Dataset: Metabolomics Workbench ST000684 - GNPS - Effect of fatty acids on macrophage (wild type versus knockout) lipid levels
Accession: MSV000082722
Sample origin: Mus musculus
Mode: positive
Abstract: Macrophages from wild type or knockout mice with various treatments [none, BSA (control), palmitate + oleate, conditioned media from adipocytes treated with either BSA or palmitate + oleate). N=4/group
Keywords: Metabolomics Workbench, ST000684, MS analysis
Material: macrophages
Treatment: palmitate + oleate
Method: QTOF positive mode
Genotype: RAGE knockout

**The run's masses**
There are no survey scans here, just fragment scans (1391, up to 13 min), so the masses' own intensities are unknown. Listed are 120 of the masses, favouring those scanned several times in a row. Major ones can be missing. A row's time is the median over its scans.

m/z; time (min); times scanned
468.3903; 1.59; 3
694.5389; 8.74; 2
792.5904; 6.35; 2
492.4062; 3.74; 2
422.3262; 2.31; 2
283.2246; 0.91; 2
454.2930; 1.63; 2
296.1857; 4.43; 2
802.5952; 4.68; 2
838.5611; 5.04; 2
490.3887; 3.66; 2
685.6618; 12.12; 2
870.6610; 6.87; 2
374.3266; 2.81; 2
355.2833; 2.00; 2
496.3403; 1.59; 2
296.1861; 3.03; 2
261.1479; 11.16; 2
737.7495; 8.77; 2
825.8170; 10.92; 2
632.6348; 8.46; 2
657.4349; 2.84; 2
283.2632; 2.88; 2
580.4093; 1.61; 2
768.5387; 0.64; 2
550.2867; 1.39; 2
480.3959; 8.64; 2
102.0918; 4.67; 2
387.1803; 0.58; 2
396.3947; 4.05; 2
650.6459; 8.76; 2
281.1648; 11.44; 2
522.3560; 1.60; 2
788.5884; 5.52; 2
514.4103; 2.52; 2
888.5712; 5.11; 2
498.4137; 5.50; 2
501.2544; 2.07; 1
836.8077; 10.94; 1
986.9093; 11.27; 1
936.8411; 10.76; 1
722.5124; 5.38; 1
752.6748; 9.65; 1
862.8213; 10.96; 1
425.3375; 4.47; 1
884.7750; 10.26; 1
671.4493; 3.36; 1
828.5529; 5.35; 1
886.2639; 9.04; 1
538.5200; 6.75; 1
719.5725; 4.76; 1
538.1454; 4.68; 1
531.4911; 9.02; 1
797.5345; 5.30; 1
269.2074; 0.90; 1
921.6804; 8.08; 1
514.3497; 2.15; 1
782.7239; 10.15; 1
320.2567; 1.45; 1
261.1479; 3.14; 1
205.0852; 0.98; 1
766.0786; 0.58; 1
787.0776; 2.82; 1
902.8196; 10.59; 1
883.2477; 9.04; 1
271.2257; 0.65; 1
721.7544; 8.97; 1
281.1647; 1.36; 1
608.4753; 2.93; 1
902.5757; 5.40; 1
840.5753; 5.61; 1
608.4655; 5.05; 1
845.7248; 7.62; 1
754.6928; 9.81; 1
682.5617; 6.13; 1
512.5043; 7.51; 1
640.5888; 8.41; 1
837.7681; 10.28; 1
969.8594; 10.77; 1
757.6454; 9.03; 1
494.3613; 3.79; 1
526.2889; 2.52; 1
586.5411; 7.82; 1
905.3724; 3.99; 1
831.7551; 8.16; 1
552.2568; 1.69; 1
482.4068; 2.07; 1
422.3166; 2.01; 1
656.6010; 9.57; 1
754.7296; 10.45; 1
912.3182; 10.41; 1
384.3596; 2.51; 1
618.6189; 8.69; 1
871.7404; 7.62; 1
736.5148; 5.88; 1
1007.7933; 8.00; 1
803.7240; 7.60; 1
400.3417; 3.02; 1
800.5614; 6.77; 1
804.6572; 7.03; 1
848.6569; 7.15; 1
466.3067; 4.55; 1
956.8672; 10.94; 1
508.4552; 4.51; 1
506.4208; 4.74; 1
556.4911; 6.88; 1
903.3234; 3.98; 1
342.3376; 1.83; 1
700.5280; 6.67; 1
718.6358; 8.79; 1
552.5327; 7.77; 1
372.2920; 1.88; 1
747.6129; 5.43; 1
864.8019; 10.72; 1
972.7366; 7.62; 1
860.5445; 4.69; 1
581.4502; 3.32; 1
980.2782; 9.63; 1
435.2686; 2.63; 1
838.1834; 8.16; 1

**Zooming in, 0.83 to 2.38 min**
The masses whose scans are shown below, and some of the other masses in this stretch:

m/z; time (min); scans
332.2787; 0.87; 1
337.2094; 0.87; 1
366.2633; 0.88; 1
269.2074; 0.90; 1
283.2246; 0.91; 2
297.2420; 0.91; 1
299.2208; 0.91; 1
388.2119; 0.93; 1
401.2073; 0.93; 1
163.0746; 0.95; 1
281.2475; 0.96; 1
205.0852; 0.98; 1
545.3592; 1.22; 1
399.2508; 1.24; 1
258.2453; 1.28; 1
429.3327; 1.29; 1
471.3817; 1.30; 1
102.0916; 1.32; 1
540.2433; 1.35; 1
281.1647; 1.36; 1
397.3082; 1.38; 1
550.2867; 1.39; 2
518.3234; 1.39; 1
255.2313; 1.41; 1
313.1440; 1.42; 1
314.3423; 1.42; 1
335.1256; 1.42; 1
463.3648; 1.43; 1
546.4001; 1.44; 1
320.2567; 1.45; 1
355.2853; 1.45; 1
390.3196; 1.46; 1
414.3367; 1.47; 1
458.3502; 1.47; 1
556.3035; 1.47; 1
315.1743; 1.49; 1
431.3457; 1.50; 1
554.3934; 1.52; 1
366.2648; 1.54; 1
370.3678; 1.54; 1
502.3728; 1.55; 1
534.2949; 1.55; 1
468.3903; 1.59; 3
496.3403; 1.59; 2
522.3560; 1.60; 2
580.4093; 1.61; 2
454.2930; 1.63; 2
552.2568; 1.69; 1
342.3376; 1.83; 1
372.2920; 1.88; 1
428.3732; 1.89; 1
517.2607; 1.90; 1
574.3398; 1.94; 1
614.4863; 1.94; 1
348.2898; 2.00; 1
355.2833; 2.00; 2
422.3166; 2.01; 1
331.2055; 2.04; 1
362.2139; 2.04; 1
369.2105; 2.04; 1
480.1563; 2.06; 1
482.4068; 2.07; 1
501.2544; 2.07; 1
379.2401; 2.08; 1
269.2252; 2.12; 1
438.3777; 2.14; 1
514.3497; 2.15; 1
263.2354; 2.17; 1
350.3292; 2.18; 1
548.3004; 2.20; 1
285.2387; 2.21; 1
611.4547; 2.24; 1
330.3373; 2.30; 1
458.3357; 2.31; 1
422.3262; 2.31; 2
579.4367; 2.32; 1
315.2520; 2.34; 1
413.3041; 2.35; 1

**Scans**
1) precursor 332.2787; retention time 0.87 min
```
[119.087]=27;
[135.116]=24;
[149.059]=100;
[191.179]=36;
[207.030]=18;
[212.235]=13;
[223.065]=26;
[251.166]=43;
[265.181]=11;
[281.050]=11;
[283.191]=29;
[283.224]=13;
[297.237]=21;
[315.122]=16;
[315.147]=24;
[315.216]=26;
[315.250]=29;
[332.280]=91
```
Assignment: Best ion formula, uncertain: C18H38NO4+. This spectrum alone may not be enough to confirm it.

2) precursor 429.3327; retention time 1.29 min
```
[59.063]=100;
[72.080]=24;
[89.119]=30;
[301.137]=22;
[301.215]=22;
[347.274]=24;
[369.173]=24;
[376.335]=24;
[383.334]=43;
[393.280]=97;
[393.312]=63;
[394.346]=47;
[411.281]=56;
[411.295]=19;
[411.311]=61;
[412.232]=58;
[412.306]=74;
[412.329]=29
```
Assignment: Mass differences fit NH3 to 412.306, 2 H2O to 393.312. Small ions: 72.080 C4H10N+.

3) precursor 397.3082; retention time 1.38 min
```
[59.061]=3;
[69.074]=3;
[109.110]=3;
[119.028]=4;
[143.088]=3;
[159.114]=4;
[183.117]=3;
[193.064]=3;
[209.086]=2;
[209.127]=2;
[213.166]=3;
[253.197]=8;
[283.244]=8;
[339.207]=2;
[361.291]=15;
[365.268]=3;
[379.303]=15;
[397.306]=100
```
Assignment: Small ions: 59.061 C2H7N2+.

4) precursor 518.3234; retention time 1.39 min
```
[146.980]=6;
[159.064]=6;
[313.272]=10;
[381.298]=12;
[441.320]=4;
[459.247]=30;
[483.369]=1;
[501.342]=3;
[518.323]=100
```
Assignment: Likely the lipid LPC 16:0 (C24H50NO7P, [M+Na]+).
Peak formulas, by exact mass:
  313.272 C19H37O3+
  459.247 C21H41NaO7P+ loss of C3H9N
  518.323 precursor

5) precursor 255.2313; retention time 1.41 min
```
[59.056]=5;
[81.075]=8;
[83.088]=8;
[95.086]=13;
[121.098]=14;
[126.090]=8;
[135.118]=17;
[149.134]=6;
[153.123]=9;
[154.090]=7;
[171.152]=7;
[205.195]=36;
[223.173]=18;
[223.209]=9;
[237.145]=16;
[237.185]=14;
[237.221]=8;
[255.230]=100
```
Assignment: Mass differences fit H2O to 237.221. Small ions: 95.086 C7H11+.

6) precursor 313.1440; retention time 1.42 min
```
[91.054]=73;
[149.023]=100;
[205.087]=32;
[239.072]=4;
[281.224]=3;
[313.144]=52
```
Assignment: [M+H]+ of C19H20O4; probably Benzyl butyl phthalate, CCCCOC(=O)c1ccccc1C(=O)OCc1ccccc1 or a near isomer.
Peak formulas, by exact mass:
  91.054 C7H7+
  149.023 C8H5O3+
  205.087 C12H13O3+
  313.144 precursor
Chance of each structure for C19H20O4 [M+H]+:
  45% Benzyl butyl phthalate, CCCCOC(=O)c1ccccc1C(=O)OCc1ccccc1
  55% other

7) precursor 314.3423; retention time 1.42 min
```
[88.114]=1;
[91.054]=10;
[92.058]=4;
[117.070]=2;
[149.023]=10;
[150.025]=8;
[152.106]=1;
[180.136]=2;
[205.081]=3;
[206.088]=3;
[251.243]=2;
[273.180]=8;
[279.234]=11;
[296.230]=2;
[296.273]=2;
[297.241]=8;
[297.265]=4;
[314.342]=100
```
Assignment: Small ions: 91.054 C7H7+.

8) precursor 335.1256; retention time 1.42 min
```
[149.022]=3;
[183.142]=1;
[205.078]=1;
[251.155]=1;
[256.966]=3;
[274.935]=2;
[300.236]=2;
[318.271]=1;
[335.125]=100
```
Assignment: Elutes with scan 6, and together they fit one molecule, C19H20O4, as [M+H]+ there and [M+Na]+ here. The ion is then C19H20NaO4+.

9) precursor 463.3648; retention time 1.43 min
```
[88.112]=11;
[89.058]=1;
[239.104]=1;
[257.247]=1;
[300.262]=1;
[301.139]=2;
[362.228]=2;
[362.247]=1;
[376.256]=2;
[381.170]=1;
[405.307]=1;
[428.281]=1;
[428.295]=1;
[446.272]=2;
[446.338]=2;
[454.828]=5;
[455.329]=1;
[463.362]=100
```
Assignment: Mass differences fit NH3 to 446.338. Small ions: 88.112 C5H14N+.

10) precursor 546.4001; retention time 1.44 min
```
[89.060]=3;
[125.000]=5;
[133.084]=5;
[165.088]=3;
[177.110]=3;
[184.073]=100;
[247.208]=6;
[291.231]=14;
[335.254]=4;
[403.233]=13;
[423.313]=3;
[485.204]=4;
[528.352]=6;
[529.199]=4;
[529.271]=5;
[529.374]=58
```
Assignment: Mass differences fit NH3 to 529.374.

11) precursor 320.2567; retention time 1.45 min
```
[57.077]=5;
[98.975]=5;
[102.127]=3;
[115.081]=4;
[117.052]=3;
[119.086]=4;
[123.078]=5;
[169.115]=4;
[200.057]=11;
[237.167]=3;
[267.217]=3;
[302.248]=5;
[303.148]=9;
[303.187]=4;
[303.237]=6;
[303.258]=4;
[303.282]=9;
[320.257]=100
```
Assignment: Best ion formula, uncertain: C20H34NO2+. A better scan would help confirm this.

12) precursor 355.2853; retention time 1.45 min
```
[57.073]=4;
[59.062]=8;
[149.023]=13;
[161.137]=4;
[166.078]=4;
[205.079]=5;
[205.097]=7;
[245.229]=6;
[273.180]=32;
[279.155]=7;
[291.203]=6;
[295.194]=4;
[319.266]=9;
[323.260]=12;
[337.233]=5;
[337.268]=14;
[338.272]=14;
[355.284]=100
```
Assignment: No annotation.

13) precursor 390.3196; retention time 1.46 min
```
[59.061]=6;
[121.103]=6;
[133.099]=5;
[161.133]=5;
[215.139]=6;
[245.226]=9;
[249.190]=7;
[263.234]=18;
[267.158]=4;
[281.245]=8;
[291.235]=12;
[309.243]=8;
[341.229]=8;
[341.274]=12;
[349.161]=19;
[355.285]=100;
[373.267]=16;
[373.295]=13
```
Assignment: Small ions: 161.133 C12H17+, 59.061 C2H7N2+. Tentative formulas, best first: C21H44NO5+, score 0.26.

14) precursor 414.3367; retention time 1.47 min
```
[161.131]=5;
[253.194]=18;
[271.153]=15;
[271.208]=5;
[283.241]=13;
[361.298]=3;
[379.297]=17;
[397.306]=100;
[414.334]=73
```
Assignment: Best ion formula, uncertain: C27H44NO2+. This ion alone may not settle the call.

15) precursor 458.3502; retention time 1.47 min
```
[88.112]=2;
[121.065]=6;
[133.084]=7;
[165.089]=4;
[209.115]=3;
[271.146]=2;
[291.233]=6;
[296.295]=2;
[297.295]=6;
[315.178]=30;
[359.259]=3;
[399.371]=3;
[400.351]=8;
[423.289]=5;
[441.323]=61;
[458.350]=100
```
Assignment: Mass differences fit NH3 to 441.323. Small ions: 121.065 C8H9O+.

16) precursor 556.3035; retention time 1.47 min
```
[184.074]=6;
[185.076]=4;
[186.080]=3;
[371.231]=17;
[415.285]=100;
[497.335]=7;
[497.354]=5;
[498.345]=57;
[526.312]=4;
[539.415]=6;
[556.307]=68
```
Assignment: Best ion formula, uncertain: C28H47NO8P+. Likely class: Glycerophospholipids.
Peak formulas, by exact mass:
  415.285 C26H39O4+
  556.307 precursor

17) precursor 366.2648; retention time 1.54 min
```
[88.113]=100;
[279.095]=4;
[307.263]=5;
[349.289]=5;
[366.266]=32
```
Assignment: Best ion formula, uncertain: C21H36NO4+.
Peak formulas, by exact mass:
  88.113 C5H14N+
  307.263 C20H35O2+ loss of CHNO2
  366.266 precursor

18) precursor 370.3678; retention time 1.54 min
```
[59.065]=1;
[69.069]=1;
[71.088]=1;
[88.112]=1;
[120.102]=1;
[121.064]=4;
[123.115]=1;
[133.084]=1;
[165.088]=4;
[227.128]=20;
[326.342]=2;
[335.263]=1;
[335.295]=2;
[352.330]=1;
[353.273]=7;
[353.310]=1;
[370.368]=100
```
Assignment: Best ion formula, uncertain: C23H48NO2+.

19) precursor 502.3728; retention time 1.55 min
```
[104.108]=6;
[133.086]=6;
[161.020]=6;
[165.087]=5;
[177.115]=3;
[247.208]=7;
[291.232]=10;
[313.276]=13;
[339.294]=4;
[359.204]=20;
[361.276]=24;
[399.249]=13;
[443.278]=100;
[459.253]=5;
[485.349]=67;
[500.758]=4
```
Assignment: Best ion formula, uncertain: C27H52NO7+. A better scan would help confirm this.

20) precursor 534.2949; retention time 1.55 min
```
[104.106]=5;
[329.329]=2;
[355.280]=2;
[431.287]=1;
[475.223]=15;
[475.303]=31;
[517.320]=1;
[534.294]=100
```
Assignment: Best ion formula, uncertain: C24H50KNO7P+. This ion alone may not settle the call.

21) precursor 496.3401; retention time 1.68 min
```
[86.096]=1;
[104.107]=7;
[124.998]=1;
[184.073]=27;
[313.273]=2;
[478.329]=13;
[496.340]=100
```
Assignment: LPC 16:0, C24H50NO7P, [M+H]+; lysophosphatidylcholine by its class-specific fragments. The spectrum gives chain length, not branching or attachment site.
Peak formulas, by exact mass:
  86.096 C5H12N+
  104.107 C5H14NO+
  184.073 C5H15NO4P+
  313.273 C19H37O3+
  478.329 C24H49NO6P+ loss of H2O
  496.340 precursor

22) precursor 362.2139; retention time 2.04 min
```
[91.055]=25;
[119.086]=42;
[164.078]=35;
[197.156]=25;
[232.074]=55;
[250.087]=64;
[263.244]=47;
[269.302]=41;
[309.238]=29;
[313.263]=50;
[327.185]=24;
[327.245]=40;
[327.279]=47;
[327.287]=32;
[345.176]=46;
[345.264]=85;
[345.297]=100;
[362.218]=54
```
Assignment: Best ion formula, uncertain: C24H28NO2+. This spectrum alone may not be enough to confirm it.

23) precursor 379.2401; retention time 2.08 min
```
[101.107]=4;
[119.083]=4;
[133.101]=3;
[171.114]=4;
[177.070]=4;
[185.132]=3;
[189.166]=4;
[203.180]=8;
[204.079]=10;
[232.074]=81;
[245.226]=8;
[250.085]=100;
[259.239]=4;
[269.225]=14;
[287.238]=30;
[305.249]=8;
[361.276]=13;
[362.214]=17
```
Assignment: Tentatively Octocrylene, CCCCC(CC)COC(=O)C(C#N)=C(c1ccccc1)c1ccccc1 (C24H27NO2, [M+NH4]+).

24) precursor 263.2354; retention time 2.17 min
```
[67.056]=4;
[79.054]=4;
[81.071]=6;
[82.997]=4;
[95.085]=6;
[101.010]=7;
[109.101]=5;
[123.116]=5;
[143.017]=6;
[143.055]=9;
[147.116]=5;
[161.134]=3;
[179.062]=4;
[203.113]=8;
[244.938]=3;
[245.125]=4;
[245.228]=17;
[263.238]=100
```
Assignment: Best ion formula, uncertain: C18H31O+.

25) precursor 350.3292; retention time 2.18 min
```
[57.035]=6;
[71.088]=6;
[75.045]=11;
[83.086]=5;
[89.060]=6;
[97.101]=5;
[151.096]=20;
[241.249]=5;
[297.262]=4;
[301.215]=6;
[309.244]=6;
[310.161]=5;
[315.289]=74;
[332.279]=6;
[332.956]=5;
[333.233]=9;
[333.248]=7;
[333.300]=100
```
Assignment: Small ions: 97.101 C7H13+, 89.060 C4H9O2+, 75.045 C3H7O2+.

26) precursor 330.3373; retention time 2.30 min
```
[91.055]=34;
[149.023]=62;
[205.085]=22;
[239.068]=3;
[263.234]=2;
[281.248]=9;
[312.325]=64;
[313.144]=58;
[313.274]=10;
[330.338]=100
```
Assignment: Best ion formula, uncertain: C20H44NO2+.

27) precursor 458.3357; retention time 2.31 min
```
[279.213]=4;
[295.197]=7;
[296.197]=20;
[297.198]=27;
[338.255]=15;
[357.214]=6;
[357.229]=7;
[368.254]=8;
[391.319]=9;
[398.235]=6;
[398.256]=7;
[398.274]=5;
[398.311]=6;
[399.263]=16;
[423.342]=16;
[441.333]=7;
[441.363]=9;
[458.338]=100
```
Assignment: Mass differences fit C3H9N to 399.263.

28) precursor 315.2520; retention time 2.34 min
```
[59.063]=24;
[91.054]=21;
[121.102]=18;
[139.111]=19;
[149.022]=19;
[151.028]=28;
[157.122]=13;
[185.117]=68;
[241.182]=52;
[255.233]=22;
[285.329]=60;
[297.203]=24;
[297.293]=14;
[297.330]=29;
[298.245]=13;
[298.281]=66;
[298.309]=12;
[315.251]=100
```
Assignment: Tentatively Dibutyl sebacate, CCCCOC(=O)CCCCCCCCC(=O)OCCCC (C18H34O4, [M+H]+).

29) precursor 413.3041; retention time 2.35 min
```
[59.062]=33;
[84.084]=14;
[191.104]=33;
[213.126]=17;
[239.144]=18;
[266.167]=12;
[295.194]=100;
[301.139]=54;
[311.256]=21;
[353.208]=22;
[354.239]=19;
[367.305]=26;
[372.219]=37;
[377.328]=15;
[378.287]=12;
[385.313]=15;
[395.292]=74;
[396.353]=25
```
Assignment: Mass differences fit H2O to 395.292, HCl to 377.328.

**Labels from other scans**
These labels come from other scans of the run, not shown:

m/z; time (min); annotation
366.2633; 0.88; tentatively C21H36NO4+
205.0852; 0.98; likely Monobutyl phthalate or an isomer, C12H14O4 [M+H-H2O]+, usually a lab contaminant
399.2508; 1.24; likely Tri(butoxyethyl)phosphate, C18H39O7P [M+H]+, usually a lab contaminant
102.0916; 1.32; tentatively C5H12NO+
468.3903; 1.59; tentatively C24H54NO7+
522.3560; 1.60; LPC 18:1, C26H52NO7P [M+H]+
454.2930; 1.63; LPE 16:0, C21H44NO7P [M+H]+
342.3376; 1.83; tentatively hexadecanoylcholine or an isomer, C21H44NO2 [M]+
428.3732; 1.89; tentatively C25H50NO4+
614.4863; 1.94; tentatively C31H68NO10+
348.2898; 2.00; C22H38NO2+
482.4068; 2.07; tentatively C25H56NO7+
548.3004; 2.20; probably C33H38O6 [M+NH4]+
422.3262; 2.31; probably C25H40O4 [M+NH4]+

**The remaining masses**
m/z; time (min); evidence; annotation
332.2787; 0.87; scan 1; tentatively C18H38NO4+
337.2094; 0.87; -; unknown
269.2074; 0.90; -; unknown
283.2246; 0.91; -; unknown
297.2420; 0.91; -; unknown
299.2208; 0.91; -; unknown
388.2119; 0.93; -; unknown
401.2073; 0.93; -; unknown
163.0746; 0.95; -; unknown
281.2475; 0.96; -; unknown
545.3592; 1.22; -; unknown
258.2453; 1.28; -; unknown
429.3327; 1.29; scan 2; unknown
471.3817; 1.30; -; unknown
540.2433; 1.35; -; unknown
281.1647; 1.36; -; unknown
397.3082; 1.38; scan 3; unknown
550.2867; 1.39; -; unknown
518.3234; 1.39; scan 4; likely LPC 16:0, C24H50NO7P [M+Na]+
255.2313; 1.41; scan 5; unknown
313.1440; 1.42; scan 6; likely Benzyl butyl phthalate or an isomer, C19H20O4 [M+H]+, usually a lab contaminant
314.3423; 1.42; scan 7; unknown
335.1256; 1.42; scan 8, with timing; probably [M+Na]+ of the molecule that gives 313.1440 (likely Benzyl butyl phthalate or an isomer), usually a lab contaminant
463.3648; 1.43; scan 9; unknown
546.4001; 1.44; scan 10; unknown
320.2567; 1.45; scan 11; tentatively C20H34NO2+
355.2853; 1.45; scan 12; unknown
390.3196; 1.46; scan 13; unknown
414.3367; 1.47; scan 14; tentatively C27H44NO2+
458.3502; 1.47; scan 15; unknown
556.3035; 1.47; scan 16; tentatively C28H47NO8P+
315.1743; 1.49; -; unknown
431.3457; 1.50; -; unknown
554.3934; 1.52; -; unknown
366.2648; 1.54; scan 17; tentatively C21H36NO4+
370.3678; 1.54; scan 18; tentatively C23H48NO2+
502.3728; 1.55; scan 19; tentatively C27H52NO7+
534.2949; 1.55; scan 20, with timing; probably [M+K]+ of the molecule that gives 496.3403 (LPC 16:0)
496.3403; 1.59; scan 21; LPC 16:0, C24H50NO7P [M+H]+
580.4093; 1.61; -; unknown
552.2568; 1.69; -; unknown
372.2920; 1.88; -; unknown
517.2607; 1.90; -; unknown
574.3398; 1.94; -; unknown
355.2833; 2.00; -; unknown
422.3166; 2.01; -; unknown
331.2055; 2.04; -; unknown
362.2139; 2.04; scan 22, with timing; probably [M+H]+ of the molecule that gives 379.2401 (tentatively Octocrylene), usually a lab contaminant
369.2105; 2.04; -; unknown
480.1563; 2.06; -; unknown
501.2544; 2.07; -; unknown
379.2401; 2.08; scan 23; tentatively Octocrylene, C24H27NO2 [M+NH4]+, usually a lab contaminant
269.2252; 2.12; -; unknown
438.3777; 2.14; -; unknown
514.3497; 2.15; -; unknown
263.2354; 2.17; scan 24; tentatively C18H31O+
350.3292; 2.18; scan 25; unknown
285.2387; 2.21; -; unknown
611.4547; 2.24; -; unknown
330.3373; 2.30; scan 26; tentatively C20H44NO2+
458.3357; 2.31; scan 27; unknown
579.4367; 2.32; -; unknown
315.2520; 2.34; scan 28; tentatively Dibutyl sebacate, C18H34O4 [M+H]+, usually a lab contaminant
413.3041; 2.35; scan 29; unknown

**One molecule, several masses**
- At 1.42 min, 2 masses probably come from one molecule, likely Benzyl butyl phthalate or an isomer (C19H20O4), usually a lab contaminant: 313.1440 [M+H]+ and 335.1256 [M+Na]+.
- At 1.59 min, 2 masses probably come from one molecule, LPC 16:0 (C24H50NO7P): 496.3403 [M+H]+ and 534.2949 [M+K]+.
- At 2.08 min, 2 masses probably come from one molecule, tentatively Octocrylene (C24H27NO2), usually a lab contaminant: 379.2401 [M+NH4]+ and 362.2139 [M+H]+.